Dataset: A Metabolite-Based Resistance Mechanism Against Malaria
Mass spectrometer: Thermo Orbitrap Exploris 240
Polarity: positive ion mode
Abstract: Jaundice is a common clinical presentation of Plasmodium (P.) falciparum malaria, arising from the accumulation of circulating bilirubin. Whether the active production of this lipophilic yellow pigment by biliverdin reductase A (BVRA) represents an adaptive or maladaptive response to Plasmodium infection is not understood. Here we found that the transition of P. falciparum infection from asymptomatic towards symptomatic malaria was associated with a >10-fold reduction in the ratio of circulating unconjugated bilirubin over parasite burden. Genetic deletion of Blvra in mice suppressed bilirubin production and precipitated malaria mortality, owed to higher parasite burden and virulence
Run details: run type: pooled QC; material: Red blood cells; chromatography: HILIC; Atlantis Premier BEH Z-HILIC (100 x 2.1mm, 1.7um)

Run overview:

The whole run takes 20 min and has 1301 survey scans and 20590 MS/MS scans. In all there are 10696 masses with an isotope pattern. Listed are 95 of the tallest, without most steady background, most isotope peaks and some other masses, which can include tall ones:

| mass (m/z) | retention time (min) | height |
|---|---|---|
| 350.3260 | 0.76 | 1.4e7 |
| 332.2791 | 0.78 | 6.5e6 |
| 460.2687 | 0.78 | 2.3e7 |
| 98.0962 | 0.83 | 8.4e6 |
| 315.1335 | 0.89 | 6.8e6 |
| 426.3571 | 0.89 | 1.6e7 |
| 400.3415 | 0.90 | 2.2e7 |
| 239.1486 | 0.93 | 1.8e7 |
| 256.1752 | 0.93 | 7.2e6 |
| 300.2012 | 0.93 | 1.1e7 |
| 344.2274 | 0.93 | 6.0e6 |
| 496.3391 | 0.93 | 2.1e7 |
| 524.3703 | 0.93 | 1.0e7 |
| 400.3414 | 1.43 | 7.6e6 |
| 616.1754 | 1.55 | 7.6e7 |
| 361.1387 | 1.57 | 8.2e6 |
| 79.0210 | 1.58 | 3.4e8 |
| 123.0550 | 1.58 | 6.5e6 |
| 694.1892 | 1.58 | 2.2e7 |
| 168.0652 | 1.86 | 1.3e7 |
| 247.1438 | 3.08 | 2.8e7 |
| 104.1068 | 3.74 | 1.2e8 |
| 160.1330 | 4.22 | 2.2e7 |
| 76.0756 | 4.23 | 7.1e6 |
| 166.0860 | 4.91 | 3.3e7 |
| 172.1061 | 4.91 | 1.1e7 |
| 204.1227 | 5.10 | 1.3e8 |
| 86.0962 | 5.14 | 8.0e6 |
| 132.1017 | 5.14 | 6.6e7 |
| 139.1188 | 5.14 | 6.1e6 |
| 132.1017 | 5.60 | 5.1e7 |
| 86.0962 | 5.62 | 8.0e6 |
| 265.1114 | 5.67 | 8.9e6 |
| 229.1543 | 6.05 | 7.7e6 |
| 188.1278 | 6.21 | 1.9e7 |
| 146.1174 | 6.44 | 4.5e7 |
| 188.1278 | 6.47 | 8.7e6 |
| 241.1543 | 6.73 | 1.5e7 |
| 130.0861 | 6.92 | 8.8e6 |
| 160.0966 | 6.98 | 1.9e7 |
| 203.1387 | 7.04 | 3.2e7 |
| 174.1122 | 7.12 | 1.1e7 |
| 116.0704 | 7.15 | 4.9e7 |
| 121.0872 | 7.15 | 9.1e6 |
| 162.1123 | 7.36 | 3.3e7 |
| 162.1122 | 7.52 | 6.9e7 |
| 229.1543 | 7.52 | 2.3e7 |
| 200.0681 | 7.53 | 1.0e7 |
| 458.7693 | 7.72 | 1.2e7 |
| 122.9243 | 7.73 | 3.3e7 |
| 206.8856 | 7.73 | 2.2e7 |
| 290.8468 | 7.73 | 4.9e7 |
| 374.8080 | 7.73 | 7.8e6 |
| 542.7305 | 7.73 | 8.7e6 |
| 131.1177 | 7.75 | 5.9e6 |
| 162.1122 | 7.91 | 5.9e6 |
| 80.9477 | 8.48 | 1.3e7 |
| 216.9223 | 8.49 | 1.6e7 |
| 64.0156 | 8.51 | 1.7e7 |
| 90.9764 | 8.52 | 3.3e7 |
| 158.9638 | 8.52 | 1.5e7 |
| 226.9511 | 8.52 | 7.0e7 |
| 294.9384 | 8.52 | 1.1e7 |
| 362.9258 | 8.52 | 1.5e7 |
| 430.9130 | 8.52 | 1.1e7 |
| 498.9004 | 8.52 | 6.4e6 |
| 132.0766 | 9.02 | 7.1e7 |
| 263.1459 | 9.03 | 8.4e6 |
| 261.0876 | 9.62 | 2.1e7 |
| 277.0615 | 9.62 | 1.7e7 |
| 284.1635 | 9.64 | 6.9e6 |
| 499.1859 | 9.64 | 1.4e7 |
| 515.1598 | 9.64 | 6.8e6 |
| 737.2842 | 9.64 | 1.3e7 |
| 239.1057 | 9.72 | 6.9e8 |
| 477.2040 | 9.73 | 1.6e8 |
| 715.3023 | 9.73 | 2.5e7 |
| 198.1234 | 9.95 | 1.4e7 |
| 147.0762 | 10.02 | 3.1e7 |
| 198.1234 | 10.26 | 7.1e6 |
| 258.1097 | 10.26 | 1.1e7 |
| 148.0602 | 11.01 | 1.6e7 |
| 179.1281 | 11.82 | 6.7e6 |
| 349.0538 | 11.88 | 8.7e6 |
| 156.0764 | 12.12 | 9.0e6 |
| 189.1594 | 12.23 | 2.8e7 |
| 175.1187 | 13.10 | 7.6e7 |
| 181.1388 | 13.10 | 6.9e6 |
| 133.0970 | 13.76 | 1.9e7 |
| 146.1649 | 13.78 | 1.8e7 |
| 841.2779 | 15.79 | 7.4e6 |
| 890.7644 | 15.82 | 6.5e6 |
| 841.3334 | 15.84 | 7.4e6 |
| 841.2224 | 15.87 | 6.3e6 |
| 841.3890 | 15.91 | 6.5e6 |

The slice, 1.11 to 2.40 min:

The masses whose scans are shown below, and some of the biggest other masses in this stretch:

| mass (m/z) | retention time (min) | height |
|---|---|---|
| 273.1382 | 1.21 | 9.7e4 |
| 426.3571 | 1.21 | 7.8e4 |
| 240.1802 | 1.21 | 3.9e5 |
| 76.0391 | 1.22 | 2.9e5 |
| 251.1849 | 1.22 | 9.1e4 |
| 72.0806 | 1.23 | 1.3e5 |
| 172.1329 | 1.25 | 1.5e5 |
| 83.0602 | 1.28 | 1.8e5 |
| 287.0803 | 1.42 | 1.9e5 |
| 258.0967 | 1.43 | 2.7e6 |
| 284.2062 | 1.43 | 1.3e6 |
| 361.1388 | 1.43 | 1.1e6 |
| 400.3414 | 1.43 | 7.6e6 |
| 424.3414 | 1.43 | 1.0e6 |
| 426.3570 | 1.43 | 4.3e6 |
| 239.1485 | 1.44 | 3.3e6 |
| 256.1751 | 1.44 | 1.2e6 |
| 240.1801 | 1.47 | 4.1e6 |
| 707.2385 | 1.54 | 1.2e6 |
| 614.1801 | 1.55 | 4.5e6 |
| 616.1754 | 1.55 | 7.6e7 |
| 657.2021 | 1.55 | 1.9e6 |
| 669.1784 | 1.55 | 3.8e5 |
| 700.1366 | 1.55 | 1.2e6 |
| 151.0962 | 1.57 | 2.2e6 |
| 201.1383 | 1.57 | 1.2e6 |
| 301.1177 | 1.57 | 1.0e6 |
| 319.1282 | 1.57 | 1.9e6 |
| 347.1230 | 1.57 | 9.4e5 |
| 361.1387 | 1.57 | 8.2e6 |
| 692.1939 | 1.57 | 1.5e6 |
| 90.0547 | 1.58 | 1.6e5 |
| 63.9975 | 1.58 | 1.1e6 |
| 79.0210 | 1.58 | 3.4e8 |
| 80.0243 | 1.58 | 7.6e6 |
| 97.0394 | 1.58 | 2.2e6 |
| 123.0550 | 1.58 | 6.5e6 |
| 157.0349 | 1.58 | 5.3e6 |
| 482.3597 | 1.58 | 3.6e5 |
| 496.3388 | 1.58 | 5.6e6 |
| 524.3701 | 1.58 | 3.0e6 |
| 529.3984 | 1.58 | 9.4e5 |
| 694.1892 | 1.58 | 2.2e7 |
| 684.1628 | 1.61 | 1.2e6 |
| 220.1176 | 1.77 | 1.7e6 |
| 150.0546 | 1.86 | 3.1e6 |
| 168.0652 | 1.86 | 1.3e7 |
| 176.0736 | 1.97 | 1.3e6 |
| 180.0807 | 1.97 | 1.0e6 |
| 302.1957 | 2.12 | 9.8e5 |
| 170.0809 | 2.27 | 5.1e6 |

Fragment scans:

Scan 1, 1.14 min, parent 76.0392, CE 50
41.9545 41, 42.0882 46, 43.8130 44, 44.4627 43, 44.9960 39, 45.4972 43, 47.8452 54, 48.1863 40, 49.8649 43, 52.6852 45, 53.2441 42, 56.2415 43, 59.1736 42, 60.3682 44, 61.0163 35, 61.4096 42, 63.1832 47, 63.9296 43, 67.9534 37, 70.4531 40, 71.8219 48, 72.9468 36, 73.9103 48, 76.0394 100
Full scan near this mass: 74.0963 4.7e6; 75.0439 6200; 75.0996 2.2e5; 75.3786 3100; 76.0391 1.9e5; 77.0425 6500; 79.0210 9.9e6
Tentative composition C2H6NO2+. A better scan would help confirm this. Some main peaks are unassigned, so the spectrum may be mixed.

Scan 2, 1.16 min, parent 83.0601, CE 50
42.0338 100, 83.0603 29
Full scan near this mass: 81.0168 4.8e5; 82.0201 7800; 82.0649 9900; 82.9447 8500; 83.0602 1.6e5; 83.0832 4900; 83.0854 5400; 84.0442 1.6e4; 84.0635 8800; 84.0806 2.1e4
Composition C4H7N2+; not identified further. A better scan would help confirm this. (p = 0.98).
Peaks: 83.0603: C4H7N2+ precursor | 42.0338: C2H4N+ (loss of C2H3N)

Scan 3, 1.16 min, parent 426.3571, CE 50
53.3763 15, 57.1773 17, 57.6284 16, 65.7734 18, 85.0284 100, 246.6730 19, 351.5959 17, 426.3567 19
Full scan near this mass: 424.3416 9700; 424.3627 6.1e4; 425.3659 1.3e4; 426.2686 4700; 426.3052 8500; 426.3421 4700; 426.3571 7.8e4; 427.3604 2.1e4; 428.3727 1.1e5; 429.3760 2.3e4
Composition C25H48NO4+; not identified further. A better scan would help confirm this.

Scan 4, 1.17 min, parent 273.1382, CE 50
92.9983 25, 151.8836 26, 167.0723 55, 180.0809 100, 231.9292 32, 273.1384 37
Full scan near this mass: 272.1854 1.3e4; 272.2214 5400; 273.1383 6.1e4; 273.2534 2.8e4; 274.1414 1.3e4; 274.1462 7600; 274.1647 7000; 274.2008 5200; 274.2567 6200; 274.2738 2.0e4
Tentative composition C19H17N2+. (p = 0.76).
Ranked candidates for C19H16N2 [M+H]+: 16% N,N'-diphenylbenzenecarboximidamide, c1ccc(N=C(Nc2ccccc2)c2ccccc2)cc1 | 84% none of these
Peaks: 273.1384: C19H17N2+ precursor | 180.0809: C13H10N+ (loss of C6H7N) | 167.0723: C12H9N+•

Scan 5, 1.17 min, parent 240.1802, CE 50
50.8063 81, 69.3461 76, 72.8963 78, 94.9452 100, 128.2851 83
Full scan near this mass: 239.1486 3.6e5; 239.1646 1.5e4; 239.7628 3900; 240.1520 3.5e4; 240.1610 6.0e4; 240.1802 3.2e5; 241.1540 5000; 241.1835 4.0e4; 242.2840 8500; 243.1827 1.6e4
Composition C10H26NO5+; not identified further. A better scan would help confirm this. Some main peaks are unassigned, so the spectrum may be mixed.

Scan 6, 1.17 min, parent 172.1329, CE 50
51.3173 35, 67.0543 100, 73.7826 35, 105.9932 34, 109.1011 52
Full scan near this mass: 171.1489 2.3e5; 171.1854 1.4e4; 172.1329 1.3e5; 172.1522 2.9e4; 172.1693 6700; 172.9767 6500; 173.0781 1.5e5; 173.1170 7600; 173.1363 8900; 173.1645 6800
Composition C9H18NO2+; not identified further. (p = 0.99).
Peaks: 109.1011: C8H13+ (loss of CH5NO2) | 67.0543: C5H7+ (loss of C4H11NO2)

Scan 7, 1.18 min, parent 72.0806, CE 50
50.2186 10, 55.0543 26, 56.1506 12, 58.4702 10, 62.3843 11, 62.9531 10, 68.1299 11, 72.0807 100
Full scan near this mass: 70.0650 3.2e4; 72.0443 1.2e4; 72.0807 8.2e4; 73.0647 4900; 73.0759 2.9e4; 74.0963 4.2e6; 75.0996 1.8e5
Composition C4H10N+; not identified further. A better scan would help confirm this.

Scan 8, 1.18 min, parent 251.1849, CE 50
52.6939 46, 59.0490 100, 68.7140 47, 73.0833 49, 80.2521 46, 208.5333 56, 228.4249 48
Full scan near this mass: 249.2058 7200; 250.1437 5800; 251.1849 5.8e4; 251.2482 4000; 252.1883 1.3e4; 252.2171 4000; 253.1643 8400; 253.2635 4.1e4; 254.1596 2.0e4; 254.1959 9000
Tentative composition C12H27O5+. A better scan would help confirm this. Some main peaks are unassigned, so the spectrum may be mixed.

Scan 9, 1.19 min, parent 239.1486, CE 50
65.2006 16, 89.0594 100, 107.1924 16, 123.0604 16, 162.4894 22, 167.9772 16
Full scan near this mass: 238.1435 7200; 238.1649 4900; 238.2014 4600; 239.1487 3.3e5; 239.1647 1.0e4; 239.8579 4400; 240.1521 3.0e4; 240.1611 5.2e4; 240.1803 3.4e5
[M+H]+ of C10H22O6; best candidate, uncertain: pentaethylene glycol, OCCOCCOCCOCCOCCO. (p = 0.52).
Ranked candidates for C10H22O6 [M+H]+: 52% pentaethylene glycol, OCCOCCOCCOCCOCCO | 48% none of these
Peaks: 89.0594: C4H9O2+ (loss of C6H14O4)

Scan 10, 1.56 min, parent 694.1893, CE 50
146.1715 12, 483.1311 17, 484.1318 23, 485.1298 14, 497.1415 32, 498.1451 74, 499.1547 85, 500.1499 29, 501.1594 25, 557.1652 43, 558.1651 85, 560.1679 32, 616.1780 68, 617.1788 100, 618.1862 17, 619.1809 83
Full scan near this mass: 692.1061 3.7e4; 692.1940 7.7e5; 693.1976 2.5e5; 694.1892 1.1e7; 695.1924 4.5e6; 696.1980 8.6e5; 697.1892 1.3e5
No formula scored well. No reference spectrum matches.

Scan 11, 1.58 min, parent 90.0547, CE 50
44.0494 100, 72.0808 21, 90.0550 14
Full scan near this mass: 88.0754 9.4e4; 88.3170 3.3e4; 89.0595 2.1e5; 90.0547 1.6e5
[M+H]+ of C3H7NO2; best candidate, uncertain: Alanine, CC(N)C(=O)O. (p = 0.51). Class: Carboxylic acids and derivatives.
Ranked candidates for C3H7NO2 [M+H]+: 51% Alanine, CC(N)C(=O)O | 13% Sarcosine, CNCC(=O)O | 36% none of these
Peaks: 90.0550: C3H8NO2+ precursor | 44.0494: C2H6N+ (loss of CH2O2)

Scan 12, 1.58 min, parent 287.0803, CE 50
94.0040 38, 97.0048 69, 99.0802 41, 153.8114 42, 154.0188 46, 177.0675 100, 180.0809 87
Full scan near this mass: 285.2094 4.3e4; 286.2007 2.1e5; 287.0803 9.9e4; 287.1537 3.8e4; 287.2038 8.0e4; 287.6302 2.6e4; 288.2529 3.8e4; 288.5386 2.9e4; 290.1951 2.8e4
[M+H]+ of C9H20O6P2; best candidate, uncertain: CCC1(COP(C)(=O)OC)COP(C)(=O)OC1. A better scan would help confirm this. (p = 0.66) The spectrum may be mixed.
Ranked candidates for C9H20O6P2 [M+H]+: 66% CCC1(COP(C)(=O)OC)COP(C)(=O)OC1 | 34% none of these
Peaks: 177.0675: C7H14O3P+ (loss of C2H7O3P) | 99.0802: C6H11O+ (loss of C3H10O5P2) | 97.0048: CH6O3P+ (loss of C8H15O3P)

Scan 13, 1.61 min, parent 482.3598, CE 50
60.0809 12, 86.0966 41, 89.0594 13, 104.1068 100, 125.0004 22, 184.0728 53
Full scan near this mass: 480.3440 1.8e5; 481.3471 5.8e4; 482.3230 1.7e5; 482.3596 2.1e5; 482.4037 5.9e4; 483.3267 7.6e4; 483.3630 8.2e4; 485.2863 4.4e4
LPC O-16:0, C24H52NO6P, [M+H]+ (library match).
Peaks: 184.0728: C5H15NO4P+ | 125.0004: C2H6O4P+ | 104.1068: C5H14NO+ | 86.0966: C5H12N+ | 60.0809: C3H10N+

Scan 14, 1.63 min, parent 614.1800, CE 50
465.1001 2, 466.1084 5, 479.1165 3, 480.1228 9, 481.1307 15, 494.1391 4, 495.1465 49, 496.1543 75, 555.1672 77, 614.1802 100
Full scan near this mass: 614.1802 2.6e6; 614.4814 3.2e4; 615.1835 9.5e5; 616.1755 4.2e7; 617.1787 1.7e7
[2M+NH4]+ of C11H14N4O4S; best candidate, uncertain: 5'-Methylthioinosine, CSCC1OC(n2cnc3c(=O)[nH]cnc32)C(O)C1O. This ion alone may not settle the call. (p = 0.52).
Peaks: 614.1802: C22H32N9O8S2+ precursor | 496.1543: C18H26N9O4S2+ (loss of C4H6O4) | 494.1391: C18H24N9O4S2+ (loss of C4H8O4) | 480.1228: C17H22N9O4S2+ (loss of C5H10O4)

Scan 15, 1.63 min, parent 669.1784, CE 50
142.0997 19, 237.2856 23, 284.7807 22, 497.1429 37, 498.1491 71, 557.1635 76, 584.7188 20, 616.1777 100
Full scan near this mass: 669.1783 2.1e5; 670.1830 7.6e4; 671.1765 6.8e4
Ranked ion formulas (unconfirmed): C31H34NaO15+, score 0.35; C27H38ClO17+, score 0.17. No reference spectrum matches.

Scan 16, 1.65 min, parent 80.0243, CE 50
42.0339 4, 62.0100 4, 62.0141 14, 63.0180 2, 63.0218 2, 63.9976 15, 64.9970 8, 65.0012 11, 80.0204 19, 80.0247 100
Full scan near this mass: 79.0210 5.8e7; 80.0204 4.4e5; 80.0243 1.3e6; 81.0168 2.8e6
Composition C2H7OS+; not identified further. What was isolated is the M+1 isotope of that ion.

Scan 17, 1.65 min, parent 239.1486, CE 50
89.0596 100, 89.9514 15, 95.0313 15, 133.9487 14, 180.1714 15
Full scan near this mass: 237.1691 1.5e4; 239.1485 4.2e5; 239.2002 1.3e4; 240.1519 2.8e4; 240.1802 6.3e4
C10H23O6+; most likely C10H22O6 as [M+H]+. No structure assigned. (p = 0.77).
Ranked candidates for C10H22O6 [M+H]+: 48% pentaethylene glycol, OCCOCCOCCOCCOCCO | 52% none of these
Peaks: 89.0596: C4H9O2+ (loss of C6H14O4)

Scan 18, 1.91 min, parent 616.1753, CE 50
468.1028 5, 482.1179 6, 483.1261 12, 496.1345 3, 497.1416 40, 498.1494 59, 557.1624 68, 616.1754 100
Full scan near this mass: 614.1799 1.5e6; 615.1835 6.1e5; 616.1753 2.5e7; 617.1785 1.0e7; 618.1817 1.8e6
Ranked ion formulas (unconfirmed): C24H36NNaO14P+, score 0.34. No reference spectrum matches.

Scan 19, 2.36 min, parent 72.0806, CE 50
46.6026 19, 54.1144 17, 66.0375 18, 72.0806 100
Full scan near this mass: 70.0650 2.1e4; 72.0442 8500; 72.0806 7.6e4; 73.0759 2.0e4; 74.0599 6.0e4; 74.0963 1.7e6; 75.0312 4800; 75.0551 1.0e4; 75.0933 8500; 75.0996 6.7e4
Tentative composition C4H10N+. This ion alone may not settle the call.

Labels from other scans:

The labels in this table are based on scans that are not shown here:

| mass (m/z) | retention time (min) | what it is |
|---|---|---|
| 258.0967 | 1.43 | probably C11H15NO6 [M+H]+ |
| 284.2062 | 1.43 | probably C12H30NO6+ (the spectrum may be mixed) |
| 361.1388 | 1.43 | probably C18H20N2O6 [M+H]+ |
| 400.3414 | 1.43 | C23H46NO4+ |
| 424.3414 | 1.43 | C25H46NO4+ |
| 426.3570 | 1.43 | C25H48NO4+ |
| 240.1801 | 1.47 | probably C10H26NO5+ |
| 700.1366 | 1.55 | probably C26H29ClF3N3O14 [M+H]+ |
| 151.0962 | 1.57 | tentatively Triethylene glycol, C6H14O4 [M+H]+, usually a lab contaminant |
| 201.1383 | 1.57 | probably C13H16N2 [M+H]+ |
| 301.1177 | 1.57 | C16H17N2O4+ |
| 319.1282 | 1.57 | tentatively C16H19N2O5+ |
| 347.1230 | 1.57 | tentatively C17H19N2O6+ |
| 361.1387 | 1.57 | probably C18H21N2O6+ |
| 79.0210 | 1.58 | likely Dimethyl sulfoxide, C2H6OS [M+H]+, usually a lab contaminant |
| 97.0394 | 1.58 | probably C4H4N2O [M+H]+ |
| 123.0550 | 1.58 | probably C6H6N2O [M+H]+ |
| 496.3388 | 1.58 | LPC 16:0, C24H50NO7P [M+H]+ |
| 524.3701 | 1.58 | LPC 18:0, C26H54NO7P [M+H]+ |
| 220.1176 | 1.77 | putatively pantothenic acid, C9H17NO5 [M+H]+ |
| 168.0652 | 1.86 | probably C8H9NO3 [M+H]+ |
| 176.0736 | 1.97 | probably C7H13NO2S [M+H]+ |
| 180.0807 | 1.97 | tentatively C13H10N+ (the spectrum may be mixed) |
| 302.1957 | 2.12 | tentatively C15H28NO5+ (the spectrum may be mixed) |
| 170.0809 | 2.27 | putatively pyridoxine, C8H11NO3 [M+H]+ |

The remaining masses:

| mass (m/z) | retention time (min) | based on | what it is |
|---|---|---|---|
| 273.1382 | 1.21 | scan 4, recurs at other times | tentatively C19H17N2+ (perhaps background, or a peak's tail) |
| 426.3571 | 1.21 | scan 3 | probably C25H48NO4+ |
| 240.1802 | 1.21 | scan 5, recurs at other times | probably C10H26NO5+ (the spectrum may be mixed) (perhaps background, or a peak's tail) |
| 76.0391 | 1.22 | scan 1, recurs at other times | tentatively C2H6NO2+ (the spectrum may be mixed) (perhaps background, or a peak's tail) |
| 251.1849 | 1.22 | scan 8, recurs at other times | tentatively C12H27O5+ (the spectrum may be mixed) (perhaps background, or a peak's tail) |
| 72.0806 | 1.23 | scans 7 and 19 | probably C4H10N+ |
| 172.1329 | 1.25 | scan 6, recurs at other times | C9H18NO2+ (perhaps background, or a peak's tail) |
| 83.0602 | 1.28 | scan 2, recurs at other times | probably C4H7N2+ (perhaps background, or a peak's tail) |
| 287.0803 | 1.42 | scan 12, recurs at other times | tentatively CCC1(COP(C)(=O)OC)COP(C)(=O)OC1, C9H20O6P2 [M+H]+ (the spectrum may be mixed), usually a lab contaminant (perhaps background, or a peak's tail) |
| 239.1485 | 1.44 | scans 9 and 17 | tentatively pentaethylene glycol, C10H22O6 [M+H]+, usually a lab contaminant |
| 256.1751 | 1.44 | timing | probably [M+NH4]+ of the molecule that gives 239.1485 (tentatively pentaethylene glycol), usually a lab contaminant |
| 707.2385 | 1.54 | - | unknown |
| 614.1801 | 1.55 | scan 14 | tentatively 5'-Methylthioinosine, C11H14N4O4S [2M+NH4]+ |
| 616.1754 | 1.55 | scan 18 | unknown |
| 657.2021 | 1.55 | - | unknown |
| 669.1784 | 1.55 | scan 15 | unknown |
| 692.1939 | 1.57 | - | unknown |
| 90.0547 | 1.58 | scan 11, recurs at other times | tentatively Alanine, C3H7NO2 [M+H]+ (perhaps background, or a peak's tail) |
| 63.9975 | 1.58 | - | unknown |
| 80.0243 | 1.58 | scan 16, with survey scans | probably an isotope peak of 79.0210 |
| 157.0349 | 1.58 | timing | probably [2M+H]+ of the molecule that gives 79.0210 (likely Dimethyl sulfoxide), usually a lab contaminant |
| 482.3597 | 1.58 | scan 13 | putatively LPC O-16:0, C24H52NO6P [M+H]+ |
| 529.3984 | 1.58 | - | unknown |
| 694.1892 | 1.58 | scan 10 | unknown |
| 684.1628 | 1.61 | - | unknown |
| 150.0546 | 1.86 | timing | probably [M+H-H2O]+ of the molecule that gives 168.0652 (C8H9NO3) |

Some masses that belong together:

- At 1.44 min, 2 masses probably come from one molecule, tentatively pentaethylene glycol (C10H22O6), usually a lab contaminant: 239.1485 [M+H]+ and 256.1751 [M+NH4]+.
- At 1.58 min, 2 masses probably come from one molecule, likely Dimethyl sulfoxide (C2H6OS), usually a lab contaminant: 79.0210 [M+H]+ and 157.0349 [2M+H]+.
- At 1.86 min, 2 masses probably come from one molecule, C8H9NO3: 168.0652 [M+H]+ and 150.0546 [M+H-H2O]+.